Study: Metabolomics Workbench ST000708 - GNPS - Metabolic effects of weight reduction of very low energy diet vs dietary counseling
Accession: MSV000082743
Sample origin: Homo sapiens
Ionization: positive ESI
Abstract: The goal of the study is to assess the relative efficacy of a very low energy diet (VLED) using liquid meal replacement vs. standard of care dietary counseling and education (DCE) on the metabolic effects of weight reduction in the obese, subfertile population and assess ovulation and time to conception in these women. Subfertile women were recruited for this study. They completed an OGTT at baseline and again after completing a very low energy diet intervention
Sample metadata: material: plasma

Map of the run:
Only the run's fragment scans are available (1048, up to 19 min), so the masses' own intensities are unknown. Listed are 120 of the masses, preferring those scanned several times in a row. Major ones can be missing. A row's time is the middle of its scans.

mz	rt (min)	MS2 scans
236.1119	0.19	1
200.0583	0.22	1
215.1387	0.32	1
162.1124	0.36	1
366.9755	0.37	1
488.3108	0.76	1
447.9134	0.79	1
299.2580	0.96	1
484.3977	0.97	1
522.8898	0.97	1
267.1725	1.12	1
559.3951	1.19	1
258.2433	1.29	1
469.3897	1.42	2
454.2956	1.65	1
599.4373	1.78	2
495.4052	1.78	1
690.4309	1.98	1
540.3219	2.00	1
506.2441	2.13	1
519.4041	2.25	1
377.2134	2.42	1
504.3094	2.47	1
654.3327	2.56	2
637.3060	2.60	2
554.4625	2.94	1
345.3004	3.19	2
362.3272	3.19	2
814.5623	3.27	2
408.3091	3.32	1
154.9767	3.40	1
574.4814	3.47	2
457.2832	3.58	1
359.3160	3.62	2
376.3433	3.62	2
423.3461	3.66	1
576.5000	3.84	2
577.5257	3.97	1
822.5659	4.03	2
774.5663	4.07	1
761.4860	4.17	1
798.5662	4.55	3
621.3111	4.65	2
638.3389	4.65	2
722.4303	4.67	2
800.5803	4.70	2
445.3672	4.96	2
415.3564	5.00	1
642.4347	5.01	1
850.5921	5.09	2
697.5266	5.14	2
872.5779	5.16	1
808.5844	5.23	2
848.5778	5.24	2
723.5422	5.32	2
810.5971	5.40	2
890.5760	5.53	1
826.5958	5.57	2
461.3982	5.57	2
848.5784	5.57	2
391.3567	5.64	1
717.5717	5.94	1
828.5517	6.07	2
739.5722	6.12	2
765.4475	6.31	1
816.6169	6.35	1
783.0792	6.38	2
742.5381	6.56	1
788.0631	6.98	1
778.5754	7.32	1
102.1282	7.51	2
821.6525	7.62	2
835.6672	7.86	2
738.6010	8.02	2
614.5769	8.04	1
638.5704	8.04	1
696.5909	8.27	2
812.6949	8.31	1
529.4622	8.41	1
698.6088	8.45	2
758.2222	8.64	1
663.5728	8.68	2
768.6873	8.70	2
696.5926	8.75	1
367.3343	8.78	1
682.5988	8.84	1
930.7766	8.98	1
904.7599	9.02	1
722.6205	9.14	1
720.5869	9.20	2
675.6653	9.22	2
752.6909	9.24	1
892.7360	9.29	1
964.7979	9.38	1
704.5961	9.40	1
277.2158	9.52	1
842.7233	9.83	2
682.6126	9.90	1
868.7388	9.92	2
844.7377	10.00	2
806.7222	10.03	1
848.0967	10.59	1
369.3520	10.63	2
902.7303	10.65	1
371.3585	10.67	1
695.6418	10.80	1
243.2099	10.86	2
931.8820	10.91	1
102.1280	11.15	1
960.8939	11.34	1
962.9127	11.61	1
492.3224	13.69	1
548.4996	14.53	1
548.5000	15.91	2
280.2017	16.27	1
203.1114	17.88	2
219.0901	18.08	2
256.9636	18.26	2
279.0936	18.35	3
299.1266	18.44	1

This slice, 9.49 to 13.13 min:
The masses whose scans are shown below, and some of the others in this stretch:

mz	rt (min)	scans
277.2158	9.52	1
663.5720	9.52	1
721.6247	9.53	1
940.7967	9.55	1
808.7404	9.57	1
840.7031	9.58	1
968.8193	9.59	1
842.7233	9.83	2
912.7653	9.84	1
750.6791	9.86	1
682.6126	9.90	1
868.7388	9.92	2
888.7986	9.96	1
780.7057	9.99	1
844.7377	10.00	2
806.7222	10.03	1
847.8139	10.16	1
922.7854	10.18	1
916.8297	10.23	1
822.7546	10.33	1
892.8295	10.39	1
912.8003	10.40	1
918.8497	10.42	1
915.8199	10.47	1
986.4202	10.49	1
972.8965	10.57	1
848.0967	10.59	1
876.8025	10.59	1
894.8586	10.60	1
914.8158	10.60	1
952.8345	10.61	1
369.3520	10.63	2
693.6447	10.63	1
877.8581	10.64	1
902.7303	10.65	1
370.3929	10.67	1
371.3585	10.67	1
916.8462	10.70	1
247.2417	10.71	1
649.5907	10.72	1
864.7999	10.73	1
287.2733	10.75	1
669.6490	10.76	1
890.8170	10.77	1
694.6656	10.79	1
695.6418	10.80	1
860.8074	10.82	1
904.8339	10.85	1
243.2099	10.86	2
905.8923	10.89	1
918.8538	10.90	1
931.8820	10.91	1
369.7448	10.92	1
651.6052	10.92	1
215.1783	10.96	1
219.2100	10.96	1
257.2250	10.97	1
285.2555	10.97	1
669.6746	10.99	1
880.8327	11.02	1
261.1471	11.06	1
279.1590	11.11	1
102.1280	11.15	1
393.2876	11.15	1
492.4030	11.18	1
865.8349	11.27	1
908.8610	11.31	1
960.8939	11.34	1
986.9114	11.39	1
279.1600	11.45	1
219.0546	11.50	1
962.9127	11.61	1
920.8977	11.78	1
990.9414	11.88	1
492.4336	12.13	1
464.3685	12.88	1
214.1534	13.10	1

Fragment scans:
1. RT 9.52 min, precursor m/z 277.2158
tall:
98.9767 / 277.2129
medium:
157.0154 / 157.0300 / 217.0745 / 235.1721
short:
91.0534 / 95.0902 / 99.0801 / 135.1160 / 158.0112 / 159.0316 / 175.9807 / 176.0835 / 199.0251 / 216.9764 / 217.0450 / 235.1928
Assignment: Fragments with one fitting formula: 135.1160 C10H15+, 91.0534 C7H7+. Formula: undetermined. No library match.

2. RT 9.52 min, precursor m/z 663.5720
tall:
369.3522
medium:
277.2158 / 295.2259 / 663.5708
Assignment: Likely formula C45H74O3 ([M+H]+, ion C45H75O3+). Likely class: Steroids and steroid derivatives.
Peaks: 663.5708: precursor; 369.3522: C27H45+; 295.2259: C18H31O3+; 277.2158: C18H29O2+
Ranked candidates for C45H74O3 [M+H]+: 0.14 CCCCCc1oc(CCCCCCC(=O)OC2CCC3(C)C(=CCC4C3CCC3(C)C(C(C)CCCC(C)C)CCC43)C2)c(C)c1C; 0.86 other

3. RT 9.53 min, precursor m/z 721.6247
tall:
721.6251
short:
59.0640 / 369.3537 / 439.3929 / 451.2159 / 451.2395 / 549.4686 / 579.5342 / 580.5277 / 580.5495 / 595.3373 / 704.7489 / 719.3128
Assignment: Ion formula probably C47H81N2O3+. This ion alone may not settle the call.

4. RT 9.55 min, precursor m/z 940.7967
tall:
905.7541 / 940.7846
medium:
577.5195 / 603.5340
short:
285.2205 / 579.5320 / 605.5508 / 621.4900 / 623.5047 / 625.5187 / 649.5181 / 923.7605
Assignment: Ion formula probably C59H106NO7+.
Peaks: 905.7541: C59H101O6+ (loss of H2O + NH3); 625.5187: C41H69O4+; 623.5047: C41H67O4+; 605.5508: C39H73O4+; 603.5340: C39H71O4+; 579.5320: C37H71O4+; 577.5195: C37H69O4+; 285.2205: C20H29O+

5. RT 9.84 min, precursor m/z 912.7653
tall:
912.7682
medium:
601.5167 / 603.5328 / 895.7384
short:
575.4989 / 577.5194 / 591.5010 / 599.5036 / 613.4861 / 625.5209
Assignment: Ion formula probably C57H102NO7+.
Peaks: 912.7682: precursor; 895.7384: C57H99O7+ (loss of NH3); 625.5209: C41H69O4+; 613.4861: C39H65O5+; 603.5328: C39H71O4+; 601.5167: C39H69O4+; 599.5036: C39H67O4+; 577.5194: C37H69O4+

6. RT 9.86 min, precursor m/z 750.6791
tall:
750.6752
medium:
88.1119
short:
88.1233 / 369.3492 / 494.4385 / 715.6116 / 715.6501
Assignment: Fragments with one fitting formula: 88.1119 C5H14N+. Ranked ion formulas (unconfirmed): C50H88NO3+ 0.11. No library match.

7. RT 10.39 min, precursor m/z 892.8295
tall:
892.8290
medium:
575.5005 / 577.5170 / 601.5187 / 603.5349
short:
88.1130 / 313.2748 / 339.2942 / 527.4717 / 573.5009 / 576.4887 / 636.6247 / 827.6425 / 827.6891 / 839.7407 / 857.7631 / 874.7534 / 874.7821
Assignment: Composition C56H110NO6+; not identified further.

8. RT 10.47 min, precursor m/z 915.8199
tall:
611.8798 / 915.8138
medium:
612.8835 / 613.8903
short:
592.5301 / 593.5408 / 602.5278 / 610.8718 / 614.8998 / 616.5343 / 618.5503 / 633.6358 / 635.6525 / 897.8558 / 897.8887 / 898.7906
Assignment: Ion formula probably C58H108NO6+. The selected precursor is its M+1 isotope peak.

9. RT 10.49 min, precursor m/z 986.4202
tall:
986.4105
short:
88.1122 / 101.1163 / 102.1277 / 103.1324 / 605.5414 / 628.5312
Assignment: Fragments with one fitting formula: 102.1277 C6H16N+, 88.1122 C5H14N+. Formula: undetermined. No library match.

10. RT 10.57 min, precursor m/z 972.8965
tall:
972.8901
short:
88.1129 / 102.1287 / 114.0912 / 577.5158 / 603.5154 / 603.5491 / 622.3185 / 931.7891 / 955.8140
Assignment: Ion formula probably C62H118NO6+.
Peaks: 972.8901: precursor; 577.5158: C37H69O4+

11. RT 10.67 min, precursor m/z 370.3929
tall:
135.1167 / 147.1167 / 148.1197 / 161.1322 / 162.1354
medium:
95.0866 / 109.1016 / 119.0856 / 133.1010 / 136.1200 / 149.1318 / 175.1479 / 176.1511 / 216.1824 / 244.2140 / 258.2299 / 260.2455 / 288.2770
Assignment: Fragments with one fitting formula: 161.1322 C12H17+, 149.1318 C11H17+, 147.1167 C11H15+, 135.1167 C10H15+, 133.1010 C10H13+, 119.0856 C9H11+, 109.1016 C8H13+. Formula: undetermined. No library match.

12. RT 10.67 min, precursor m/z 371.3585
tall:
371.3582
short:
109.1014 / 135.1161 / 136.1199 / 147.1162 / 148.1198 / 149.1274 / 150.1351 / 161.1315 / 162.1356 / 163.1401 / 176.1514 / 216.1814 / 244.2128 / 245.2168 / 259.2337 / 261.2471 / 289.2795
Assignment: Fragments with one fitting formula: 149.1274 C6H17N2O2+, 147.1162 C11H15+, 135.1161 C10H15+, 109.1014 C8H13+. Formula: undetermined. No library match.

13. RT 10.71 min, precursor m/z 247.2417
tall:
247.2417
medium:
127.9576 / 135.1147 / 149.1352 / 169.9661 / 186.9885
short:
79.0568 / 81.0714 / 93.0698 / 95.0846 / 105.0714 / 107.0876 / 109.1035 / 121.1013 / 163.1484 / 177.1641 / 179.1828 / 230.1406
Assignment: Fragments with one fitting formula: 163.1484 C12H19+, 121.1013 C9H13+, 93.0698 C7H9+. Formula: undetermined. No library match.

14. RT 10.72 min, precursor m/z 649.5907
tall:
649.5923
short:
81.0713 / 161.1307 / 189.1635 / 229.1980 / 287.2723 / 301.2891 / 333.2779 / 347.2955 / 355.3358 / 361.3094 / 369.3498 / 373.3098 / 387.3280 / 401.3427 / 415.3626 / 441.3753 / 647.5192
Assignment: Tentatively the lipid CE 18:2 (C45H76O2, [M+H]+).
Peaks: 649.5923: precursor; 441.3753: C30H49O2+; 401.3427: C27H45O2+; 387.3280: C26H43O2+; 373.3098: C25H41O2+; 369.3498: C27H45+; 361.3094: C24H41O2+; 355.3358: C26H43+; 347.2955: C23H39O2+; 333.2779: C22H37O2+; 301.2891: C22H37+; 287.2723: C21H35+; 189.1635: C14H21+

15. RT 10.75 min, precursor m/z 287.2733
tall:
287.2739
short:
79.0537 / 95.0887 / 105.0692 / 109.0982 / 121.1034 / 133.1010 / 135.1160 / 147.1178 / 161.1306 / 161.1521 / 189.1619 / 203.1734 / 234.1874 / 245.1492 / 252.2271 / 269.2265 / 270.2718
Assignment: Ion formula probably C21H35+.

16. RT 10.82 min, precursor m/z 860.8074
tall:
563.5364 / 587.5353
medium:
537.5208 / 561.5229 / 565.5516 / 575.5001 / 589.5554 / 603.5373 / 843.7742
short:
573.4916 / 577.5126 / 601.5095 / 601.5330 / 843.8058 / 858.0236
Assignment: Composition C55H106NO5+; not identified further.
Peaks: 603.5373: C39H71O4+; 589.5554: C39H73O3+; 575.5001: C37H67O4+; 563.5364: C37H71O3+; 561.5229: C37H69O3+; 537.5208: C35H69O3+

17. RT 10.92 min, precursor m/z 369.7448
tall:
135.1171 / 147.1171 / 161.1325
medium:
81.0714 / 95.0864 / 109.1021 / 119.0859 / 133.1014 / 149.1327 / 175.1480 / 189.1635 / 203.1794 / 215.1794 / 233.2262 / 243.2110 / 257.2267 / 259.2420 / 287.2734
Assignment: Fragments with one fitting formula: 161.1325 C12H17+, 149.1327 C11H17+, 147.1171 C11H15+, 135.1171 C10H15+, 133.1014 C10H13+, 119.0859 C9H11+, 109.1021 C8H13+, 95.0864 C7H11+. Formula: undetermined. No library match.

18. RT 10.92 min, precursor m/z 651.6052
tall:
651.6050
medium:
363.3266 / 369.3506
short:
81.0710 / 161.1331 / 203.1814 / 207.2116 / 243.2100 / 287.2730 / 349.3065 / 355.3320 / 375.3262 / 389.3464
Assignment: Tentatively the lipid CE 18:1 (C45H78O2, [M+H]+).
Peaks: 651.6050: precursor; 375.3262: C25H43O2+; 369.3506: C27H45+; 363.3266: C24H43O2+; 287.2730: C21H35+; 243.2100: C18H27+; 207.2116: C15H27+; 161.1331: C12H17+

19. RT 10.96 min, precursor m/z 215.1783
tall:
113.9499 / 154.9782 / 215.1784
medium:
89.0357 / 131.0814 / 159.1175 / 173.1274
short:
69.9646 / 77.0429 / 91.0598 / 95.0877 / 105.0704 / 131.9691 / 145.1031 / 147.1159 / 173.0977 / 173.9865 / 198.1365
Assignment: Ion formula probably C16H23+. This spectrum alone may not be enough to confirm it. Some main peaks are unassigned, so the spectrum may be mixed.

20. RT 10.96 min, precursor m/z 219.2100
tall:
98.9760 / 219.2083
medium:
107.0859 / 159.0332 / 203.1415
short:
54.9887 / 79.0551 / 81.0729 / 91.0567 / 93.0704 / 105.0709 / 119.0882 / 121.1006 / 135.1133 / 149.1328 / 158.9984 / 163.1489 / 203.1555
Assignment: Fragments with one fitting formula: 163.1489 C12H19+, 149.1328 C11H17+, 121.1006 C9H13+, 107.0859 C8H11+, 93.0704 C7H9+, 79.0551 C6H7+. Formula: undetermined. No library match.

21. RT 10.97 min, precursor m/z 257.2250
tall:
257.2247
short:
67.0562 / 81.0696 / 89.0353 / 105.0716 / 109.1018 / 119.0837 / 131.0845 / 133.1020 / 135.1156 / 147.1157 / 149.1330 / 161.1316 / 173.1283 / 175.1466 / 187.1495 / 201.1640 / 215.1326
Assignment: [M+H-2H2O]+ of C19H32O2; best candidate, uncertain: Androstane-3,17-diol, CC12CCC3C(CCC4CC(O)CCC43C)C1CCC2O.

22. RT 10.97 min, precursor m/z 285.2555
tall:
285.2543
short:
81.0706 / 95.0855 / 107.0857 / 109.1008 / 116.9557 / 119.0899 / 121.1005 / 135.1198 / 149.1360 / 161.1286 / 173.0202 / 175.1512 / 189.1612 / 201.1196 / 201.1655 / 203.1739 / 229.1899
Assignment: Fragments with one fitting formula: 121.1005 C9H13+, 109.1008 C8H13+, 107.0857 C8H11+, 95.0855 C7H11+, 81.0706 C6H9+. Formula: undetermined. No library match.

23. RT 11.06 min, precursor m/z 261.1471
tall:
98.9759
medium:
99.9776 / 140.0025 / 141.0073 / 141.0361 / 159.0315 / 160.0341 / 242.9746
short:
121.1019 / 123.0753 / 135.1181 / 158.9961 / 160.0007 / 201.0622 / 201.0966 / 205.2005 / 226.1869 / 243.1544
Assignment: Fragments with one fitting formula: 121.1019 C9H13+. Formula: undetermined. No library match.

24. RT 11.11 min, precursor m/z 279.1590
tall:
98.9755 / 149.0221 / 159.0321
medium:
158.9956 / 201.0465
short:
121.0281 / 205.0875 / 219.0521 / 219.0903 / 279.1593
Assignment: Reads as calcium adduct ion (CaC10H27N2O4+).

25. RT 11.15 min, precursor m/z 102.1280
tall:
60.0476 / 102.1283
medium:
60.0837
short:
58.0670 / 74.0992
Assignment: Ion formula probably C6H16N+. Some main peaks are unassigned, so the spectrum may be mixed.

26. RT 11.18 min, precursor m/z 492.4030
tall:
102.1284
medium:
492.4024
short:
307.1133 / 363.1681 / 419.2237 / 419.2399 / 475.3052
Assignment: Fragments with one fitting formula: 102.1284 C6H16N+. Ranked ion formulas (unconfirmed): C30H54NO4+ 0.19. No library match.

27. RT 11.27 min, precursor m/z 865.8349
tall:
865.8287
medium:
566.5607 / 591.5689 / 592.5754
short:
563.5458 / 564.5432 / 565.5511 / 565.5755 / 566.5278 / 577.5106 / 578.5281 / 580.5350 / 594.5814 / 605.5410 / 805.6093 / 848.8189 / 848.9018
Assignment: Ion formula probably C55H110NO5+.

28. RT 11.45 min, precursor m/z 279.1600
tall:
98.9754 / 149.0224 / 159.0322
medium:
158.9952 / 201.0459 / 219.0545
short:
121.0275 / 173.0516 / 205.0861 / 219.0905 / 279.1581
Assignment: Reads as calcium adduct ion (CaC10H27N2O4+).

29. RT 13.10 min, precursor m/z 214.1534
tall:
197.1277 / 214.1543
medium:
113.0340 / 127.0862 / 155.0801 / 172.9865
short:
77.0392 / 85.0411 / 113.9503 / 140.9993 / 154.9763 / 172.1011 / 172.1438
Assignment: Mass differences fit NH3 to 197.1277, C3H9N to 155.0801. Fragments with one fitting formula: 172.1438 C8H18N3O+, 113.0340 C4H5N2O2+. Formula: undetermined. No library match.

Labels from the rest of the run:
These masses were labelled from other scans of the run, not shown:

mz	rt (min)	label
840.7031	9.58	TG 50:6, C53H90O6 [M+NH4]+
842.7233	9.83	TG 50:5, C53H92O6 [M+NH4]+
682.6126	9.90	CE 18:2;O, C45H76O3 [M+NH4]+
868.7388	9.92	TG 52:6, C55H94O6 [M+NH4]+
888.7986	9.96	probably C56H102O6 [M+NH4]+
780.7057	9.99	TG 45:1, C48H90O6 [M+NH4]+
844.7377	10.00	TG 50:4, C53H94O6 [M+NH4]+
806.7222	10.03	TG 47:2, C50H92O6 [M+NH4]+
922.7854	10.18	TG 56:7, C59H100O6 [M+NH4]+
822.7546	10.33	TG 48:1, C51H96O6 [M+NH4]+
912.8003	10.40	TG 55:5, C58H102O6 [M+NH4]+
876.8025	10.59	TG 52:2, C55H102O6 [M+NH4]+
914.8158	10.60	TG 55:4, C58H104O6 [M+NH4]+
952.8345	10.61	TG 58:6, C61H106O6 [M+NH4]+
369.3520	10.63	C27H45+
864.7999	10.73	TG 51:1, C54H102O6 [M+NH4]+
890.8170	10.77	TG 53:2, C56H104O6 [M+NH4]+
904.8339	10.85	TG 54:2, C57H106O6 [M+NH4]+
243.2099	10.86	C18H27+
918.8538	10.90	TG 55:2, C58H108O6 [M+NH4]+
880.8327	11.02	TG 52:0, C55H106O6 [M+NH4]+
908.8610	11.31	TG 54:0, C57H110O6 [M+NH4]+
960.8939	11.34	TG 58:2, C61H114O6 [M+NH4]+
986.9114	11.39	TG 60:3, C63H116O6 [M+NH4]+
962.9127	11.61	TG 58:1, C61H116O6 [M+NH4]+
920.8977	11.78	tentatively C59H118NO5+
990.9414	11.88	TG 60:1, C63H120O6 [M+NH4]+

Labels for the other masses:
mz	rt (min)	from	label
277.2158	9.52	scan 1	unknown
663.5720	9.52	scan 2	probably C45H74O3 [M+H]+
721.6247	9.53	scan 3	tentatively C47H81N2O3+
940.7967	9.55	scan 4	tentatively C59H106NO7+
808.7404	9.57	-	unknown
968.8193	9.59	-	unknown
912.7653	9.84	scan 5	tentatively C57H102NO7+
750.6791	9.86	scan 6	unknown
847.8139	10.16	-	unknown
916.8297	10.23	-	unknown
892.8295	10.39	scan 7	probably C56H110NO6+
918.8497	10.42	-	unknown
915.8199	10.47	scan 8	perhaps an isotope peak of C58H108NO6+
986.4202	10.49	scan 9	unknown
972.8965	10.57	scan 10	tentatively C62H118NO6+
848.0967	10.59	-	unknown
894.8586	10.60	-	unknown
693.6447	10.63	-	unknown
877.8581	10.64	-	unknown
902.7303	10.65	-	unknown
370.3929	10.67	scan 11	unknown
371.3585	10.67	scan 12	unknown
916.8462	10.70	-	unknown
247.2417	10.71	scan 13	unknown
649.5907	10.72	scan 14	tentatively CE 18:2, C45H76O2 [M+H]+
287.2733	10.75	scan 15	tentatively C21H35+
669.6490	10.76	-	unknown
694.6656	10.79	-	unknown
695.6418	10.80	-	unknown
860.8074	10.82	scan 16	C55H106NO5+
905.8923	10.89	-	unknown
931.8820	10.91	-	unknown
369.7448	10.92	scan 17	unknown
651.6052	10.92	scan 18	tentatively CE 18:1, C45H78O2 [M+H]+
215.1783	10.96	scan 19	tentatively C16H23+ (the spectrum may be mixed)
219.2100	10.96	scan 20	unknown
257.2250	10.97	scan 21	tentatively Androstane-3,17-diol, C19H32O2 [M+H-2H2O]+
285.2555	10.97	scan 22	unknown
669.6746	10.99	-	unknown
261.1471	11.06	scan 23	unknown
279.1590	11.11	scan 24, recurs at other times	probably a calcium adduct ion (perhaps background, or a peak's tail)
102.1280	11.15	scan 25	tentatively C6H16N+ (the spectrum may be mixed)
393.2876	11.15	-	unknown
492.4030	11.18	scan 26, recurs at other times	unknown (perhaps background, or a peak's tail)
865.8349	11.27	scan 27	perhaps an isotope peak of C55H110NO5+
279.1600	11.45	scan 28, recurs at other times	probably a calcium adduct ion (perhaps background, or a peak's tail)
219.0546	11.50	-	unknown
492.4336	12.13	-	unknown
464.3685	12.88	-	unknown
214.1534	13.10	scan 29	unknown